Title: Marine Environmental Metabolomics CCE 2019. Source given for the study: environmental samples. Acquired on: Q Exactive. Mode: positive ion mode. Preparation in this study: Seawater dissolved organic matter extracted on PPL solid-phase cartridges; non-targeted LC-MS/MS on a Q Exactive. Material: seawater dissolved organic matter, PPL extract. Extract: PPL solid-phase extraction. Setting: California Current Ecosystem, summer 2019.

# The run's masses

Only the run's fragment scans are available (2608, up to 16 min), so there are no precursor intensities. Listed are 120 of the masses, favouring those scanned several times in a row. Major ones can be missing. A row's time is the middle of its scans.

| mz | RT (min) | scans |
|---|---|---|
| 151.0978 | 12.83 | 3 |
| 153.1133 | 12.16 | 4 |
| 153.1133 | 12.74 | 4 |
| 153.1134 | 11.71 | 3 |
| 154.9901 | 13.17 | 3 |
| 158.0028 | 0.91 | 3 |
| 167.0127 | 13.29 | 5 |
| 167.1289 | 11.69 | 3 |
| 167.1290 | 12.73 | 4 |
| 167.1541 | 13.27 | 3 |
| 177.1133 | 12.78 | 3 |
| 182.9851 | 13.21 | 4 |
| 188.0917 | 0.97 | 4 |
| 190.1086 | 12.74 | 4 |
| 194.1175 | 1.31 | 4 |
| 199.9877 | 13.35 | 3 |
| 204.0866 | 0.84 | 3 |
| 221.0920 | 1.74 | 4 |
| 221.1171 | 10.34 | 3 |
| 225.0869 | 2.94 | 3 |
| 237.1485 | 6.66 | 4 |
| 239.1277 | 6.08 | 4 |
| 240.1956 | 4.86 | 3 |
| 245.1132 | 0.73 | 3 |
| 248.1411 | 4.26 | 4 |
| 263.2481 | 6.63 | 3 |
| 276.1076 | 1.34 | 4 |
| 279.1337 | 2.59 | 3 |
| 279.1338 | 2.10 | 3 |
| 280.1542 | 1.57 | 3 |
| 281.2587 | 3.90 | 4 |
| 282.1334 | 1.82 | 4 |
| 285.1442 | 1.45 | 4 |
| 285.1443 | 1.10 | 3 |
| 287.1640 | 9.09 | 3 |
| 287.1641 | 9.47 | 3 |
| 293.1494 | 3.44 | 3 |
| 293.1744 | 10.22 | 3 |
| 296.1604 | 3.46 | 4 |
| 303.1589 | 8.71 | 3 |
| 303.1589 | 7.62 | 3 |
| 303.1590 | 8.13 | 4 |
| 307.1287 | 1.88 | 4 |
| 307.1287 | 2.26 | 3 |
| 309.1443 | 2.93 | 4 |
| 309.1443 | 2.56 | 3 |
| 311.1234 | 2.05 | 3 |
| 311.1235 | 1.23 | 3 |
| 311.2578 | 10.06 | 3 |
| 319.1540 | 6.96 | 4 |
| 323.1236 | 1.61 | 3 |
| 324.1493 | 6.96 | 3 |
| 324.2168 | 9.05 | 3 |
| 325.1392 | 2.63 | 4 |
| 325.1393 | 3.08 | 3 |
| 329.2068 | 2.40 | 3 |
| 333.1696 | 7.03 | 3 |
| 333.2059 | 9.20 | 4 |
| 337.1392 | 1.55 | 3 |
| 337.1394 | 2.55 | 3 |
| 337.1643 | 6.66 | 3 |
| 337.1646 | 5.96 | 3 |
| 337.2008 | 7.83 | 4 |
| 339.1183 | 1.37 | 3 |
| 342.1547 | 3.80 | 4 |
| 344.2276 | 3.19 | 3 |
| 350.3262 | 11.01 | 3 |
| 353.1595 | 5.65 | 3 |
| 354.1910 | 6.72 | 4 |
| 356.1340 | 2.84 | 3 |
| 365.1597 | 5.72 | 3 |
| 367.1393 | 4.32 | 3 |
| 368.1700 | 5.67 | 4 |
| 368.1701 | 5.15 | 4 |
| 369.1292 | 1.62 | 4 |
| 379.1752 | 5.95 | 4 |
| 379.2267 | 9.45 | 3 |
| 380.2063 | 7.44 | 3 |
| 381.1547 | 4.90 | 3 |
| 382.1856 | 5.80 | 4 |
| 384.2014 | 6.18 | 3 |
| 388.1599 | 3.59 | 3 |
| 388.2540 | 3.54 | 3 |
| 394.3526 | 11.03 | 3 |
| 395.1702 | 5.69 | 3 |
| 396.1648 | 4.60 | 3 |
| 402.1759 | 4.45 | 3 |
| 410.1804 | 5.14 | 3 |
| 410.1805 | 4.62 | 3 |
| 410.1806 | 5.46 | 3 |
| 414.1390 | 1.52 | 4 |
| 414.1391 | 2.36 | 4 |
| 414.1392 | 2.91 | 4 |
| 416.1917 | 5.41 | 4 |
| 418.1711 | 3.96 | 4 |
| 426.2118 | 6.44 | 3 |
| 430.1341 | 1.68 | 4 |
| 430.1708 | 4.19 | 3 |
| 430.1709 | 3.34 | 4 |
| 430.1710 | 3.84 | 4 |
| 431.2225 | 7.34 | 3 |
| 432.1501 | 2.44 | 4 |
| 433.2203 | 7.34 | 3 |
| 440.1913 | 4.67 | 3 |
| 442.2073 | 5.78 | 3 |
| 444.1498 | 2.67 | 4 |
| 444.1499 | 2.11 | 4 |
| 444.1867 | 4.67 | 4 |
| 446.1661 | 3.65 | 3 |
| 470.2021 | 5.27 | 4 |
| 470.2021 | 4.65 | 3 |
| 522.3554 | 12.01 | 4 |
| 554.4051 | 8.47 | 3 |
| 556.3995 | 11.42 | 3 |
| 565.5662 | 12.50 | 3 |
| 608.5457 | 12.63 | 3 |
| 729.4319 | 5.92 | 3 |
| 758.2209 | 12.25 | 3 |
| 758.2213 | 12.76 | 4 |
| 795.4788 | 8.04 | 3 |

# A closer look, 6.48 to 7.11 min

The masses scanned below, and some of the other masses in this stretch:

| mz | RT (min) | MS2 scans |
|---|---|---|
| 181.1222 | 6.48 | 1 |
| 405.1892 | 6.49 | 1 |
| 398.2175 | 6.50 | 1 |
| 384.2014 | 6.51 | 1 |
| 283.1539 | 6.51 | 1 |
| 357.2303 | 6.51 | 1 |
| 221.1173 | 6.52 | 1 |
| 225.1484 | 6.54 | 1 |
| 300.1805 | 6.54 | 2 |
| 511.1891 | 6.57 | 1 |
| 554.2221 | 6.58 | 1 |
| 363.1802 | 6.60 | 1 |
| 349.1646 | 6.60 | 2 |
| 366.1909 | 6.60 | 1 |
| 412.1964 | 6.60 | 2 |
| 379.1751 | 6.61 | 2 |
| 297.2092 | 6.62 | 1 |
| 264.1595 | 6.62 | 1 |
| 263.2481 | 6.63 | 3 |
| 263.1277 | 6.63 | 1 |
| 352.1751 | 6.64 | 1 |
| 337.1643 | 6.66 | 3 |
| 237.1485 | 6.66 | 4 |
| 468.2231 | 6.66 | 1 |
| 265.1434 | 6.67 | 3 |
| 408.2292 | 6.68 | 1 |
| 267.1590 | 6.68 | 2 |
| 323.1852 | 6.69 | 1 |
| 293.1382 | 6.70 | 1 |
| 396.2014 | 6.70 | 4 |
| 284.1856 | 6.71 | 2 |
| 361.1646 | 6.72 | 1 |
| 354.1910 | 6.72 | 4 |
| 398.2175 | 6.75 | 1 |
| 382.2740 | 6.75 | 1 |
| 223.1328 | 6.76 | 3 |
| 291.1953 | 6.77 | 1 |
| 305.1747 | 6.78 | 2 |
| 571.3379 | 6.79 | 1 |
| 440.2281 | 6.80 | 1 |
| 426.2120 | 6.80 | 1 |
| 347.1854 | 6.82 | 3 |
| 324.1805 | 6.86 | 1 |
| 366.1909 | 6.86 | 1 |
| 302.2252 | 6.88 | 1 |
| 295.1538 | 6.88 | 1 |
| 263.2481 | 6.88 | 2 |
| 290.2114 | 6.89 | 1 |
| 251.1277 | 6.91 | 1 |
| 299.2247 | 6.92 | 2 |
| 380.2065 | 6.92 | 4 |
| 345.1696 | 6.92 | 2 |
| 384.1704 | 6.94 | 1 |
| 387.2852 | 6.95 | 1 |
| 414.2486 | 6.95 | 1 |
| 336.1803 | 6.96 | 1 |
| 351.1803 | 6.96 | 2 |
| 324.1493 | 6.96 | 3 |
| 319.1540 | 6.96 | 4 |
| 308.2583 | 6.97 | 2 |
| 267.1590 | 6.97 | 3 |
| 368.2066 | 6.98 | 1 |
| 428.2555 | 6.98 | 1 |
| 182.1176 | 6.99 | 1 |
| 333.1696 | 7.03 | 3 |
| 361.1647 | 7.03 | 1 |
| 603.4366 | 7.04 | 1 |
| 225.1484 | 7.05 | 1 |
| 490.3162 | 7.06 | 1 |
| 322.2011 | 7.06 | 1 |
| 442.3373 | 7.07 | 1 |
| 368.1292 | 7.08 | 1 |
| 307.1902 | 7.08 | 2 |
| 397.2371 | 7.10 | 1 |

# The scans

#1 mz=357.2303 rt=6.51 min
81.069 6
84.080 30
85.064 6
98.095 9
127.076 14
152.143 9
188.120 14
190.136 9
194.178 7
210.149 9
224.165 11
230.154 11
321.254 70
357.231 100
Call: Losses from the precursor: HCl to 321.254. By mass alone: 152.143 C10H18N+, 127.076 C7H11O2+. No formula scored well. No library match.

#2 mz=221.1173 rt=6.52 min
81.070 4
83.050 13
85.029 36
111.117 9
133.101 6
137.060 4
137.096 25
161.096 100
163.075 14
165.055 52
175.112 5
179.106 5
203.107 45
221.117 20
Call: Ion C13H17O3+, likely [M+H]+ of C13H16O3; structure open. Estimated probability 0.86.
Peaks: 81.070: C6H9+ loss of C7H8O3 | 83.050: C5H7O+ loss of C8H10O2 | 85.029: C4H5O2+ loss of C9H12O | 137.060: C8H9O2+ loss of C5H8O | 137.096: C9H13O+ loss of C4H4O2 | 161.096: C11H13O+ loss of C2H4O2 | 163.075: C10H11O2+ loss of C3H6O | 165.055: C9H9O3+ loss of C4H8 | 175.112: C12H15O+ loss of CH2O2 | 179.106: C11H15O2+ loss of C2H2O | 203.107: C13H15O2+ loss of H2O | 221.117: C13H17O3+ (precursor)

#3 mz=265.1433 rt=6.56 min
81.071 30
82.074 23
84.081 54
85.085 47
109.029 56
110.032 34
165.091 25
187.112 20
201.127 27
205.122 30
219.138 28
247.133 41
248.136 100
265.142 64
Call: Losses from the precursor: H2O to 247.133, CH2O2 to 219.138, C2H4O2 to 205.122, CH2O2 + H2O to 201.127. By mass alone: 109.029 C6H5O2+, 84.081 C5H10N+, 81.071 C6H9+. Commonly read as 84.081 (lysine or pipecolate immonium), though other structures fit. No formula scored well. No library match.

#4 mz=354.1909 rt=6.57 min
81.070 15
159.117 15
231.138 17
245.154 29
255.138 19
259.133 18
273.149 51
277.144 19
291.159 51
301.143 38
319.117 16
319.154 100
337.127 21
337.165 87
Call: Ion C18H28NO6+, likely [M+NH4]+ of C18H24O6; structure open. Estimated probability 0.98.
Peaks: 81.070: C6H9+ | 159.117: C12H15+ loss of C6H13NO6 | 245.154: C16H21O2+ loss of C2H7NO4 | 255.138: C17H19O2+ | 273.149: C17H21O3+ | 277.144: C16H21O4+ loss of C2H7NO2 | 291.159: C17H23O4+ loss of CH5NO2 | 301.143: C18H21O4+ loss of 2 H2O + NH3 | 337.165: C18H25O6+ loss of NH3

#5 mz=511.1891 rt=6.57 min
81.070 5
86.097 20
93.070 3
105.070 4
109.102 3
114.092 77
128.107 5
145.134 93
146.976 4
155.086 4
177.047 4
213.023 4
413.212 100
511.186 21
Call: By mass alone: 145.134 C7H17N2O+, 128.107 C7H14NO+, 114.092 C6H12NO+, 86.097 C5H12N+. Commonly read as 86.097 (leucine or isoleucine immonium), though other structures fit. Formula candidates: C30H28ClN4O2+ 0.18. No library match.

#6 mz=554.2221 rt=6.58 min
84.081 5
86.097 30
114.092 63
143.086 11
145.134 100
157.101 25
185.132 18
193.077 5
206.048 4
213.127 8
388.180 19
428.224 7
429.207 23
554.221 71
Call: By mass alone: 157.101 C12H13+, 145.134 C7H17N2O+, 143.086 C11H11+, 114.092 C6H12NO+, 86.097 C5H12N+, 84.081 C5H10N+. No formula scored well. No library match.

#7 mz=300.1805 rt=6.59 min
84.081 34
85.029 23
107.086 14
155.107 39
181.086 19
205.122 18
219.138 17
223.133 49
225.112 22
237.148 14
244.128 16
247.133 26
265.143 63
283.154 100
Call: Composition C15H26NO5+; not identified further. Estimated probability 1.00.
Peaks: 85.029: C4H5O2+ | 107.086: C8H11+ loss of C7H15NO5 | 155.107: C9H15O2+ loss of C6H11NO3 | 181.086: C10H13O3+ loss of C5H13NO2 | 205.122: C13H17O2+ | 219.138: C14H19O2+ | 223.133: C13H19O3+ loss of C2H7NO2 | 225.112: C12H17O4+ loss of C3H9NO | 247.133: C15H19O3+ loss of 2 H2O + NH3 | 265.143: C15H21O4+ loss of H2O + NH3

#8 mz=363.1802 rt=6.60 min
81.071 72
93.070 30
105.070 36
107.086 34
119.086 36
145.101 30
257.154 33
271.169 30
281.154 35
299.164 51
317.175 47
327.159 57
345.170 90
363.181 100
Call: Ion C20H27O6+, likely [M+H]+ of C20H26O6; structure open. Estimated probability 0.91.
Peaks: 81.071: C6H9+ | 93.070: C7H9+ | 105.070: C8H9+ | 107.086: C8H11+ | 119.086: C9H11+ | 257.154: C17H21O2+ loss of C3H6O4 | 271.169: C18H23O2+ loss of C2H4O4 | 281.154: C19H21O2+ | 299.164: C19H23O3+ loss of CH2O2 + H2O | 317.175: C19H25O4+ loss of CH2O2 | 345.170: C20H25O5+ loss of H2O | 363.181: C20H27O6+ (precursor)

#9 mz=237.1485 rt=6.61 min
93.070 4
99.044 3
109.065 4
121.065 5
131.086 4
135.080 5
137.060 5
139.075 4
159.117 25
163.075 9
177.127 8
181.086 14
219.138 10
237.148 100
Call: Ion C14H21O3+, likely [M+H]+ of C14H20O3; structure open. Estimated probability 0.90.
Peaks: 93.070: C7H9+ loss of C7H12O3 | 99.044: C5H7O2+ loss of C9H14O | 109.065: C7H9O+ loss of C7H12O2 | 121.065: C8H9O+ loss of C6H12O2 | 131.086: C10H11+ loss of C4H10O3 | 135.080: C9H11O+ loss of C5H10O2 | 137.060: C8H9O2+ loss of C6H12O | 139.075: C8H11O2+ loss of C6H10O | 159.117: C12H15+ loss of C2H6O3 | 163.075: C10H11O2+ loss of C4H10O | 177.127: C12H17O+ loss of C2H4O2 | 181.086: C10H13O3+ loss of C4H8 | 219.138: C14H19O2+ loss of H2O | 237.148: C14H21O3+ (precursor)

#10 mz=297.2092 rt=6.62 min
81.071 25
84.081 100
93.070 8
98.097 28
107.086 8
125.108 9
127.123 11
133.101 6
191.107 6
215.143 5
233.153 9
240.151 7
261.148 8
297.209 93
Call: By mass alone: 127.123 C7H15N2+, 125.108 C7H13N2+, 107.086 C8H11+, 98.097 C6H12N+, 93.070 C7H9+, 84.081 C5H10N+, 81.071 C6H9+. Commonly read as 84.081 (lysine or pipecolate immonium), though other structures fit. No formula scored well. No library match.

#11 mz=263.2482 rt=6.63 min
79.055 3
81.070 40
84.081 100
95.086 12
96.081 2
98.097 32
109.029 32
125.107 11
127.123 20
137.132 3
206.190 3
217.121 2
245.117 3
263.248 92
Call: Composition C17H31N2+; not identified further. Estimated probability 0.99.
Peaks: 81.070: C6H9+ loss of C11H22N2 | 84.081: C5H10N+ loss of C12H21N | 95.086: C7H11+ loss of C10H20N2 | 98.097: C6H12N+ loss of C11H19N | 125.107: C7H13N2+ loss of C10H18 | 127.123: C7H15N2+ loss of C10H16 | 263.248: C17H31N2+ (precursor)

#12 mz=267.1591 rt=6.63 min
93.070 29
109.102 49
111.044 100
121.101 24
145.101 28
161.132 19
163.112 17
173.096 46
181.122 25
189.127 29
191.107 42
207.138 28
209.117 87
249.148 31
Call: Composition C15H23O4+; not identified further. Estimated probability 1.00.
Peaks: 93.070: C7H9+ loss of C8H14O4 | 109.102: C8H13+ loss of C7H10O4 | 111.044: C6H7O2+ loss of C9H16O2 | 161.132: C12H17+ loss of C3H6O4 | 163.112: C11H15O+ loss of C4H8O3 | 173.096: C12H13O+ | 181.122: C11H17O2+ loss of C4H6O2 | 189.127: C13H17O+ loss of C2H6O3 | 191.107: C12H15O2+ loss of C3H8O2 | 207.138: C13H19O2+ loss of C2H4O2 | 209.117: C12H17O3+ loss of C3H6O | 249.148: C15H21O3+ loss of H2O

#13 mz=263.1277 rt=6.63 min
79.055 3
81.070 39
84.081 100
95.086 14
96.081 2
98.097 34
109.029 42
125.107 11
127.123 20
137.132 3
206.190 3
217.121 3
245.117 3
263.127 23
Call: By mass alone: 127.123 C7H15N2+, 125.107 C7H13N2+, 109.029 C6H5O2+, 98.097 C6H12N+, 95.086 C7H11+, 84.081 C5H10N+, 81.070 C6H9+. Commonly read as 84.081 (lysine or pipecolate immonium), though other structures fit. No formula scored well. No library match.

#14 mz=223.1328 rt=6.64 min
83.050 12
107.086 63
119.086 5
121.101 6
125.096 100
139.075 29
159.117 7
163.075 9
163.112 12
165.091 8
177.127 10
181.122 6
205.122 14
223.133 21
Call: Composition C13H19O3+; not identified further. Estimated probability 1.00.
Peaks: 83.050: C5H7O+ loss of C8H12O2 | 107.086: C8H11+ loss of C5H8O3 | 119.086: C9H11+ loss of C4H8O3 | 125.096: C8H13O+ loss of C5H6O2 | 139.075: C8H11O2+ loss of C5H8O | 159.117: C12H15+ loss of CH2O2 + H2O | 163.075: C10H11O2+ loss of C3H8O | 163.112: C11H15O+ loss of C2H4O2 | 165.091: C10H13O2+ loss of C3H6O | 177.127: C12H17O+ loss of CH2O2 | 181.122: C11H17O2+ loss of C2H2O | 205.122: C13H17O2+ loss of H2O | 223.133: C13H19O3+ (precursor)

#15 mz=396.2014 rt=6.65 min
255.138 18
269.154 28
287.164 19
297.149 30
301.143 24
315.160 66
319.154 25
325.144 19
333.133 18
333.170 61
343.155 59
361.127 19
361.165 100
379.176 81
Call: Ion C20H30NO7+, likely [M+NH4]+ of C20H26O7; structure open. Estimated probability 0.96.
Peaks: 255.138: C17H19O2+ | 269.154: C18H21O2+ | 287.164: C18H23O3+ loss of C2H7NO4 | 297.149: C19H21O3+ | 301.143: C18H21O4+ | 315.160: C19H23O4+ | 319.154: C18H23O5+ loss of C2H7NO2 | 325.144: C20H21O4+ | 333.170: C19H25O5+ loss of CH5NO2 | 343.155: C20H23O5+ loss of 2 H2O + NH3 | 361.165: C20H25O6+ loss of H2O + NH3 | 379.176: C20H27O7+ loss of NH3

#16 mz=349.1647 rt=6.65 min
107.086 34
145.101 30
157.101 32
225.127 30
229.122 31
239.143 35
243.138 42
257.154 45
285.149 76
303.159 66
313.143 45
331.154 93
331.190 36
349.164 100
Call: Composition C19H25O6+; not identified further. Estimated probability 1.00.
Peaks: 107.086: C8H11+ | 157.101: C12H13+ loss of C7H12O6 | 225.127: C16H17O+ loss of C3H8O5 | 229.122: C15H17O2+ loss of C4H8O4 | 243.138: C16H19O2+ loss of C3H6O4 | 257.154: C17H21O2+ loss of C2H4O4 | 285.149: C18H21O3+ loss of CH2O2 + H2O | 303.159: C18H23O4+ loss of CH2O2 | 331.154: C19H23O5+ loss of H2O | 349.164: C19H25O6+ (precursor)

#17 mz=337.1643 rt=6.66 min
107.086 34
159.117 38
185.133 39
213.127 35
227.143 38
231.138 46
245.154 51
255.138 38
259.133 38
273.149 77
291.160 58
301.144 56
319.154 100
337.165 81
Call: Comes out with scan 4, and the two masses fit one molecule, C18H24O6, as [M+NH4]+ there and [M+H]+ here. So this ion is probably C18H25O6+.
Peaks: 107.086: C8H11+ | 159.117: C12H15+ loss of C6H10O6 | 185.133: C14H17+ loss of C4H8O6 | 213.127: C15H17O+ loss of C3H8O5 | 227.143: C16H19O+ loss of C2H6O5 | 231.138: C15H19O2+ loss of C3H6O4 | 245.154: C16H21O2+ loss of C2H4O4 | 255.138: C17H19O2+ | 259.133: C16H19O3+ loss of C2H6O3 | 273.149: C17H21O3+ loss of CH2O2 + H2O | 291.160: C17H23O4+ loss of CH2O2 | 301.144: C18H21O4+ loss of 2 H2O | 319.154: C18H23O5+ loss of H2O | 337.165: C18H25O6+ (precursor)

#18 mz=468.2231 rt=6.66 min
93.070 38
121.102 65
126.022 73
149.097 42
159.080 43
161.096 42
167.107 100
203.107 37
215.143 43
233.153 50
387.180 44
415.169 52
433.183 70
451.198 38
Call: Ion C23H34NO9+, likely [M+NH4]+ of C23H30O9; structure open. This scan alone may not settle the call. Estimated probability 0.85.
Peaks: 93.070: C7H9+ | 149.097: C10H13O+ | 159.080: C11H11O+ | 161.096: C11H13O+ | 167.107: C10H15O2+ | 203.107: C13H15O2+ | 215.143: C15H19O+ | 233.153: C15H21O2+ | 451.198: C23H31O9+ loss of NH3

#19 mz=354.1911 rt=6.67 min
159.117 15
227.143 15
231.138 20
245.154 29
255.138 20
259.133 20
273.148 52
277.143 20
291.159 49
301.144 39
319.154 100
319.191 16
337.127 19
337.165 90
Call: Ion C18H28NO6+, likely [M+NH4]+ of C18H24O6; structure open. Estimated probability 0.99.
Peaks: 159.117: C12H15+ loss of C6H13NO6 | 227.143: C16H19O+ | 231.138: C15H19O2+ loss of C3H9NO4 | 245.154: C16H21O2+ loss of C2H7NO4 | 255.138: C17H19O2+ | 259.133: C16H19O3+ | 273.148: C17H21O3+ | 277.143: C16H21O4+ loss of C2H7NO2 | 291.159: C17H23O4+ loss of CH5NO2 | 301.144: C18H21O4+ loss of 2 H2O + NH3 | 319.154: C18H23O5+ loss of H2O + NH3 | 337.165: C18H25O6+ loss of NH3

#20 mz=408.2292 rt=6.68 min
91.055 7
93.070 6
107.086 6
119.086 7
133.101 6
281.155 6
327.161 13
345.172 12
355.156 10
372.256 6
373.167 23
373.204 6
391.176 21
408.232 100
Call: By mass alone: 119.086 C9H11+, 107.086 C8H11+, 93.070 C7H9+, 91.055 C7H7+. Commonly read as 91.055 (benzyl or tropylium), though other structures fit. No formula scored well. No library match.

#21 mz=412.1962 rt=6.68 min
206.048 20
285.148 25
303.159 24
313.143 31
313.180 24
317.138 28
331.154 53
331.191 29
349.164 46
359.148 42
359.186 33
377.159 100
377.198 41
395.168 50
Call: Ion C20H30NO8+, likely [M+NH4]+ of C20H26O8; structure open.

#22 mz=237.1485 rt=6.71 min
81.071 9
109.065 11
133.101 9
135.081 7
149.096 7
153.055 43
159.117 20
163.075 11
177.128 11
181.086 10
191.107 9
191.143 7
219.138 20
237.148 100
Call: Ion C14H21O3+, likely [M+H]+ of C14H20O3; structure open. Estimated probability 0.88.
Peaks: 81.071: C6H9+ loss of C8H12O3 | 109.065: C7H9O+ loss of C7H12O2 | 135.081: C9H11O+ loss of C5H10O2 | 149.096: C10H13O+ loss of C4H8O2 | 153.055: C8H9O3+ loss of C6H12 | 159.117: C12H15+ loss of C2H6O3 | 163.075: C10H11O2+ loss of C4H10O | 177.128: C12H17O+ loss of C2H4O2 | 181.086: C10H13O3+ loss of C4H8 | 191.107: C12H15O2+ loss of C2H6O | 191.143: C13H19O+ loss of CH2O2 | 219.138: C14H19O2+ loss of H2O | 237.148: C14H21O3+ (precursor)

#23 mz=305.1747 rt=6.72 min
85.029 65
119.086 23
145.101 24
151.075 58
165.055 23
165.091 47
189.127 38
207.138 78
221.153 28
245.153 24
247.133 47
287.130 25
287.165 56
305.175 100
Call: Composition C18H25O4+; not identified further. Estimated probability 1.00.
Peaks: 85.029: C4H5O2+ | 119.086: C9H11+ loss of C9H14O4 | 151.075: C9H11O2+ loss of C9H14O2 | 165.055: C9H9O3+ loss of C9H16O | 165.091: C10H13O2+ loss of C8H12O2 | 189.127: C13H17O+ loss of C5H8O3 | 207.138: C13H19O2+ loss of C5H6O2 | 221.153: C14H21O2+ loss of C4H4O2 | 247.133: C15H19O3+ loss of C3H6O | 287.165: C18H23O3+ loss of H2O | 305.175: C18H25O4+ (precursor)

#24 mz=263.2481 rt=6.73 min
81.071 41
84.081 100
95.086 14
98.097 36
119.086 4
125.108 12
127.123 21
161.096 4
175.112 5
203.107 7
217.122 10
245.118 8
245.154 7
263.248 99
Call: Composition C17H31N2+; not identified further. Estimated probability 0.99.
Peaks: 81.071: C6H9+ loss of C11H22N2 | 84.081: C5H10N+ loss of C12H21N | 95.086: C7H11+ loss of C10H20N2 | 98.097: C6H12N+ loss of C11H19N | 119.086: C9H11+ loss of C8H20N2 | 125.108: C7H13N2+ loss of C10H18 | 127.123: C7H15N2+ loss of C10H16 | 263.248: C17H31N2+ (precursor)

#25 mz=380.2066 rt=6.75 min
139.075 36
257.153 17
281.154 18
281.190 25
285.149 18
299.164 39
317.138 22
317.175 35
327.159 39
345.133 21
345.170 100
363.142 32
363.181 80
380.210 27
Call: Ion C20H30NO6+, likely [M+NH4]+ of C20H26O6; structure open. Estimated probability 0.96.
Peaks: 139.075: C8H11O2+ | 257.153: C17H21O2+ loss of C3H9NO4 | 281.154: C19H21O2+ | 285.149: C18H21O3+ | 299.164: C19H23O3+ | 317.138: C18H21O5+ | 317.175: C19H25O4+ loss of CH5NO2 | 327.159: C20H23O4+ loss of 2 H2O + NH3 | 345.170: C20H25O5+ loss of H2O + NH3 | 363.181: C20H27O6+ loss of NH3 | 380.210: C20H30NO6+ (precursor)

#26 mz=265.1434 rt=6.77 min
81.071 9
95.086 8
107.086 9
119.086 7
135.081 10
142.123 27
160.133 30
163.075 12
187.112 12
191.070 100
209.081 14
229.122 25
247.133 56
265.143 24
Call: Composition C15H21O4+; not identified further. Estimated probability 1.00.
Peaks: 81.071: C6H9+ loss of C9H12O4 | 95.086: C7H11+ loss of C8H10O4 | 107.086: C8H11+ loss of C7H10O4 | 119.086: C9H11+ loss of C6H10O4 | 135.081: C9H11O+ loss of C6H10O3 | 163.075: C10H11O2+ loss of C5H10O2 | 187.112: C13H15O+ loss of C2H6O3 | 191.070: C11H11O3+ loss of C4H10O | 209.081: C11H13O4+ loss of C4H8 | 229.122: C15H17O2+ loss of 2 H2O | 247.133: C15H19O3+ loss of H2O | 265.143: C15H21O4+ (precursor)

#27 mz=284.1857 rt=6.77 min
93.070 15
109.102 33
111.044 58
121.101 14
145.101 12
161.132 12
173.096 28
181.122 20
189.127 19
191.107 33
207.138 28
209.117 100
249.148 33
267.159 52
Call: Composition C15H26NO4+; not identified further. Estimated probability 1.00.
Peaks: 93.070: C7H9+ loss of C8H17NO4 | 109.102: C8H13+ loss of C7H13NO4 | 111.044: C6H7O2+ loss of C9H19NO2 | 161.132: C12H17+ loss of C3H9NO4 | 173.096: C12H13O+ | 181.122: C11H17O2+ loss of C4H9NO2 | 189.127: C13H17O+ | 191.107: C12H15O2+ | 207.138: C13H19O2+ loss of C2H7NO2 | 209.117: C12H17O3+ loss of C3H9NO | 249.148: C15H21O3+ loss of H2O + NH3 | 267.159: C15H23O4+ loss of NH3

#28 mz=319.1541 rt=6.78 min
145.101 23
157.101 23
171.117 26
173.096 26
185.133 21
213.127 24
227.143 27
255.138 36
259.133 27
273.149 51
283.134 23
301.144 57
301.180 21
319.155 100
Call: Composition C18H23O5+; not identified further. Possibly formed in the source. Estimated probability 1.00.
Peaks: 157.101: C12H13+ loss of C6H10O5 | 171.117: C13H15+ loss of C5H8O5 | 173.096: C12H13O+ loss of C6H10O4 | 185.133: C14H17+ loss of C4H6O5 | 213.127: C15H17O+ loss of C3H6O4 | 227.143: C16H19O+ loss of C2H4O4 | 255.138: C17H19O2+ loss of CH2O2 + H2O | 259.133: C16H19O3+ loss of C2H4O2 | 273.149: C17H21O3+ loss of CH2O2 | 283.134: C18H19O3+ loss of 2 H2O | 301.144: C18H21O4+ loss of H2O | 319.155: C18H23O5+ (precursor)

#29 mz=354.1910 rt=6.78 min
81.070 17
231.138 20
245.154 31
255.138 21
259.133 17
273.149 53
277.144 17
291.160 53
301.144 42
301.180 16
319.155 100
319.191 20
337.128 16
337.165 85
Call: Ion C18H28NO6+, likely [M+NH4]+ of C18H24O6; structure open. Estimated probability 0.97.
Peaks: 81.070: C6H9+ | 231.138: C15H19O2+ loss of C3H9NO4 | 245.154: C16H21O2+ loss of C2H7NO4 | 255.138: C17H19O2+ | 259.133: C16H19O3+ | 273.149: C17H21O3+ | 277.144: C16H21O4+ loss of C2H7NO2 | 291.160: C17H23O4+ loss of CH5NO2 | 301.144: C18H21O4+ loss of 2 H2O + NH3 | 319.155: C18H23O5+ loss of H2O + NH3 | 337.165: C18H25O6+ loss of NH3

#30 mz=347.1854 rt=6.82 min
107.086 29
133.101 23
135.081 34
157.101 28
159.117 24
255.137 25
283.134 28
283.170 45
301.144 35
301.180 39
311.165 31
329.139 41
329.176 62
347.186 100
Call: Composition C20H27O5+; not identified further. Estimated probability 1.00.
Peaks: 107.086: C8H11+ | 135.081: C9H11O+ | 157.101: C12H13+ loss of C8H14O5 | 159.117: C12H15+ loss of C8H12O5 | 283.134: C18H19O3+ | 283.170: C19H23O2+ loss of CH2O2 + H2O | 301.144: C18H21O4+ loss of C2H6O | 301.180: C19H25O3+ loss of CH2O2 | 311.165: C20H23O3+ loss of 2 H2O | 329.176: C20H25O4+ loss of H2O | 347.186: C20H27O5+ (precursor)

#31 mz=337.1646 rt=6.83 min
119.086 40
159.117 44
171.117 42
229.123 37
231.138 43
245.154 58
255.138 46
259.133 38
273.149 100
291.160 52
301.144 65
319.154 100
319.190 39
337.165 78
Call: This mass peaks at the same time as that of scan 4, and together they fit one molecule, C18H24O6, as [M+NH4]+ there and [M+H]+ here. So this ion is probably C18H25O6+.
Peaks: 119.086: C9H11+ | 159.117: C12H15+ loss of C6H10O6 | 171.117: C13H15+ loss of C5H10O6 | 229.123: C15H17O2+ loss of C3H8O4 | 231.138: C15H19O2+ loss of C3H6O4 | 245.154: C16H21O2+ loss of C2H4O4 | 255.138: C17H19O2+ | 259.133: C16H19O3+ loss of C2H6O3 | 273.149: C17H21O3+ loss of CH2O2 + H2O | 291.160: C17H23O4+ loss of CH2O2 | 301.144: C18H21O4+ loss of 2 H2O | 319.154: C18H23O5+ loss of H2O | 337.165: C18H25O6+ (precursor)

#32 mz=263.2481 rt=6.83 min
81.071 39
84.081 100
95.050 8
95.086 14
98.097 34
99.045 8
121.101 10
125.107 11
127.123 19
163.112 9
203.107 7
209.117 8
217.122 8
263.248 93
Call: Composition C17H31N2+; not identified further. Estimated probability 0.99.
Peaks: 81.071: C6H9+ loss of C11H22N2 | 84.081: C5H10N+ loss of C12H21N | 95.086: C7H11+ loss of C10H20N2 | 98.097: C6H12N+ loss of C11H19N | 125.107: C7H13N2+ loss of C10H18 | 127.123: C7H15N2+ loss of C10H16 | 263.248: C17H31N2+ (precursor)

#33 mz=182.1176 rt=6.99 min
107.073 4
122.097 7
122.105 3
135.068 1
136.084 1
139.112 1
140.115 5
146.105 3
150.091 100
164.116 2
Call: Losses from the precursor: CH4O to 150.091. Formula candidates: C10H16NO2+ 0.82. The first would be C10H15NO2 as [M+H]+. Under C10H16NO2+: assigned ions: 150.091 C9H12NO+, 122.097 C8H12N+. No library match.

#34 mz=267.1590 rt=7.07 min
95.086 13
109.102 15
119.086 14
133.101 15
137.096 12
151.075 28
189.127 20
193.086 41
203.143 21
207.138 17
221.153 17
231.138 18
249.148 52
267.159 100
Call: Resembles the [M+H]+ spectrum of parthenolide (C=C1C(=O)OC2C1CCC(C)=CCCC1(C)OC21, m/z 249.1485); the precursor differs by +H2O. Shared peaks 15, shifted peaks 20. That gives C15H23O4+. Most simply water added: a hydrated form, or a less dehydrated ion of the same compound, position undetermined. Treat the relationship as a lead only.
Peaks: 95.086: C7H11+ loss of C8H12O4 | 109.102: C8H13+ loss of C7H10O4 | 119.086: C9H11+ loss of C6H12O4 | 137.096: C9H13O+ loss of C6H10O3 | 151.075: C9H11O2+ loss of C6H12O2 | 189.127: C13H17O+ loss of C2H6O3 | 193.086: C11H13O3+ loss of C4H10O | 203.143: C14H19O+ loss of CH2O2 + H2O | 207.138: C13H19O2+ loss of C2H4O2 | 221.153: C14H21O2+ loss of CH2O2 | 231.138: C15H19O2+ loss of 2 H2O | 249.148: C15H21O3+ loss of H2O | 267.159: C15H23O4+ (precursor)

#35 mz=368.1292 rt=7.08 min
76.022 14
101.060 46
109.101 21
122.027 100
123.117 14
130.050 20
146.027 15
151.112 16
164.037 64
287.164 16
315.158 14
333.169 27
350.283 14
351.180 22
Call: By mass alone: 151.112 C10H15O+, 130.050 C5H8NO3+, 123.117 C9H15+, 109.101 C8H13+, 101.060 C5H9O2+. No formula scored well. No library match.

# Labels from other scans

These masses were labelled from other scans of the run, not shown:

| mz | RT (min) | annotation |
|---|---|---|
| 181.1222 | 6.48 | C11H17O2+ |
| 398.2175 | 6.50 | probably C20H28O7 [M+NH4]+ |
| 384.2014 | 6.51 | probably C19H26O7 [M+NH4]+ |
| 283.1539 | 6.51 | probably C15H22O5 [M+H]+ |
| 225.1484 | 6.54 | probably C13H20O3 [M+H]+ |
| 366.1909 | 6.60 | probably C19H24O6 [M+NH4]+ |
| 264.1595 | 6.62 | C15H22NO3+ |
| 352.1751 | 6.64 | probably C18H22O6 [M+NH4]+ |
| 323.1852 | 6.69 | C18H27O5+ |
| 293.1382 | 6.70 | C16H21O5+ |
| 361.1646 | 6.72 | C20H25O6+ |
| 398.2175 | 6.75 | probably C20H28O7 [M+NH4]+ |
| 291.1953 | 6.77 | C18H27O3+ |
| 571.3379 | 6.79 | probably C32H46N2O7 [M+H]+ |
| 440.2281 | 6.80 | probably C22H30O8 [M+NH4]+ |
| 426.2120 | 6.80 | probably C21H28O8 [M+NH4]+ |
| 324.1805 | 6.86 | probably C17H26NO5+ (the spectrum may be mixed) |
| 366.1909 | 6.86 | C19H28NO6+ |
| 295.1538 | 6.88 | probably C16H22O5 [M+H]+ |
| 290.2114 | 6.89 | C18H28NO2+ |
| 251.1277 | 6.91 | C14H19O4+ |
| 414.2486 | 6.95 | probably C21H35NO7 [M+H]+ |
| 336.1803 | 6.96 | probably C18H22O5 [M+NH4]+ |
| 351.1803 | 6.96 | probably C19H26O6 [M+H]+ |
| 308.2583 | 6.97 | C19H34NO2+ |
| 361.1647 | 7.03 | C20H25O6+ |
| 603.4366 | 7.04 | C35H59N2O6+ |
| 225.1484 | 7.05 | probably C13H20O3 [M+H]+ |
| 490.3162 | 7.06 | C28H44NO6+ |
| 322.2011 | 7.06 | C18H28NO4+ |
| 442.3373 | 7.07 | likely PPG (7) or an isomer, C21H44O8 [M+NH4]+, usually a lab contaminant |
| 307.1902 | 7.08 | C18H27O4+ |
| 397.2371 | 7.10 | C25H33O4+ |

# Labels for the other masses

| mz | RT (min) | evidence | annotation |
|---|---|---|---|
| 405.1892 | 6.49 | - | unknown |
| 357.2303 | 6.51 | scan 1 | unknown |
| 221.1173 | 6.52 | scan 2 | probably C13H16O3 [M+H]+ |
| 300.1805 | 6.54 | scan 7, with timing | probably [M+NH4]+ of the molecule that gives 283.1539 (C15H22O5) |
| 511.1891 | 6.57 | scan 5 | unknown |
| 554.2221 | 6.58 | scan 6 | unknown |
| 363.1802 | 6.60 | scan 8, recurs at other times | probably C20H26O6 [M+H]+ (perhaps background, or a peak's tail) |
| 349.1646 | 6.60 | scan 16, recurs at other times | C19H25O6+ (perhaps background, or a peak's tail) |
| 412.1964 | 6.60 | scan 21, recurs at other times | probably C20H26O8 [M+NH4]+ (perhaps background, or a peak's tail) |
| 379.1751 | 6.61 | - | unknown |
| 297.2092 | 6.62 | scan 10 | unknown |
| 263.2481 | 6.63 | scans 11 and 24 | C17H31N2+ |
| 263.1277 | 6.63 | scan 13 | unknown |
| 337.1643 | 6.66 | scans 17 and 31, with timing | probably [M+H]+ of the molecule that gives 354.1910 (C18H24O6) |
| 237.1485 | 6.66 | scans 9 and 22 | probably C14H20O3 [M+H]+ |
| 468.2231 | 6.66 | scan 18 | probably C23H30O9 [M+NH4]+ |
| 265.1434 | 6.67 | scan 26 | C15H21O4+ |
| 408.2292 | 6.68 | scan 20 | unknown |
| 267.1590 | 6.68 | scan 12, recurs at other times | C15H23O4+ (perhaps background, or a peak's tail) |
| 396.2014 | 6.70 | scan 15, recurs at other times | probably C20H26O7 [M+NH4]+ (perhaps background, or a peak's tail) |
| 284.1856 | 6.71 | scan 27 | C15H26NO4+ |
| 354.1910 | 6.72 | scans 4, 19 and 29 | probably C18H24O6 [M+NH4]+ |
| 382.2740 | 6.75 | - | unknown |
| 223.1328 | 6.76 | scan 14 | C13H19O3+ |
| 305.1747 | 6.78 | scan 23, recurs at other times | C18H25O4+ (perhaps background, or a peak's tail) |
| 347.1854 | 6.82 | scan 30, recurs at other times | C20H27O5+ (perhaps background, or a peak's tail) |
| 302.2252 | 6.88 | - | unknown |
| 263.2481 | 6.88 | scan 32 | C17H31N2+ |
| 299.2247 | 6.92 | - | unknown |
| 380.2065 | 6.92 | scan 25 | probably C20H26O6 [M+NH4]+ |
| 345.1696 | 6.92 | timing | probably [M+H-H2O]+ of the molecule that gives 380.2065 (C20H26O6) |
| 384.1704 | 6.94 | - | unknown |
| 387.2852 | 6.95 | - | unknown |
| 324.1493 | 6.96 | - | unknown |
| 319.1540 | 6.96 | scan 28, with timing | probably [M+H]+ of the molecule that gives 336.1803 (C18H22O5) |
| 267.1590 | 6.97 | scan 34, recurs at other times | C15H23O4+ (perhaps background, or a peak's tail) |
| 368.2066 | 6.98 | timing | probably [M+NH4]+ of the molecule that gives 351.1803 (C19H26O6) |
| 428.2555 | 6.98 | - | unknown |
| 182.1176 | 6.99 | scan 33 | unknown |
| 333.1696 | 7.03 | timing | probably [M+H-H2O]+ of the molecule that gives 351.1803 (C19H26O6) |
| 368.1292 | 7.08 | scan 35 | unknown |

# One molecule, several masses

- At 6.51 min, 2 masses probably come from one molecule, C15H22O5: 283.1539 [M+H]+ and 300.1805 [M+NH4]+.
- At 6.72 min, 2 masses probably come from one molecule, C18H24O6: 354.1910 [M+NH4]+ and 337.1643 [M+H]+.
- At 6.92 min, 2 masses probably come from one molecule, C20H26O6: 380.2065 [M+NH4]+ and 345.1696 [M+H-H2O]+.
- At 6.96 min, 2 masses probably come from one molecule, C18H22O5: 336.1803 [M+NH4]+ and 319.1540 [M+H]+.
- At 6.96 min, 3 masses probably come from one molecule, C19H26O6: 351.1803 [M+H]+, 368.2066 [M+NH4]+ and 333.1696 [M+H-H2O]+.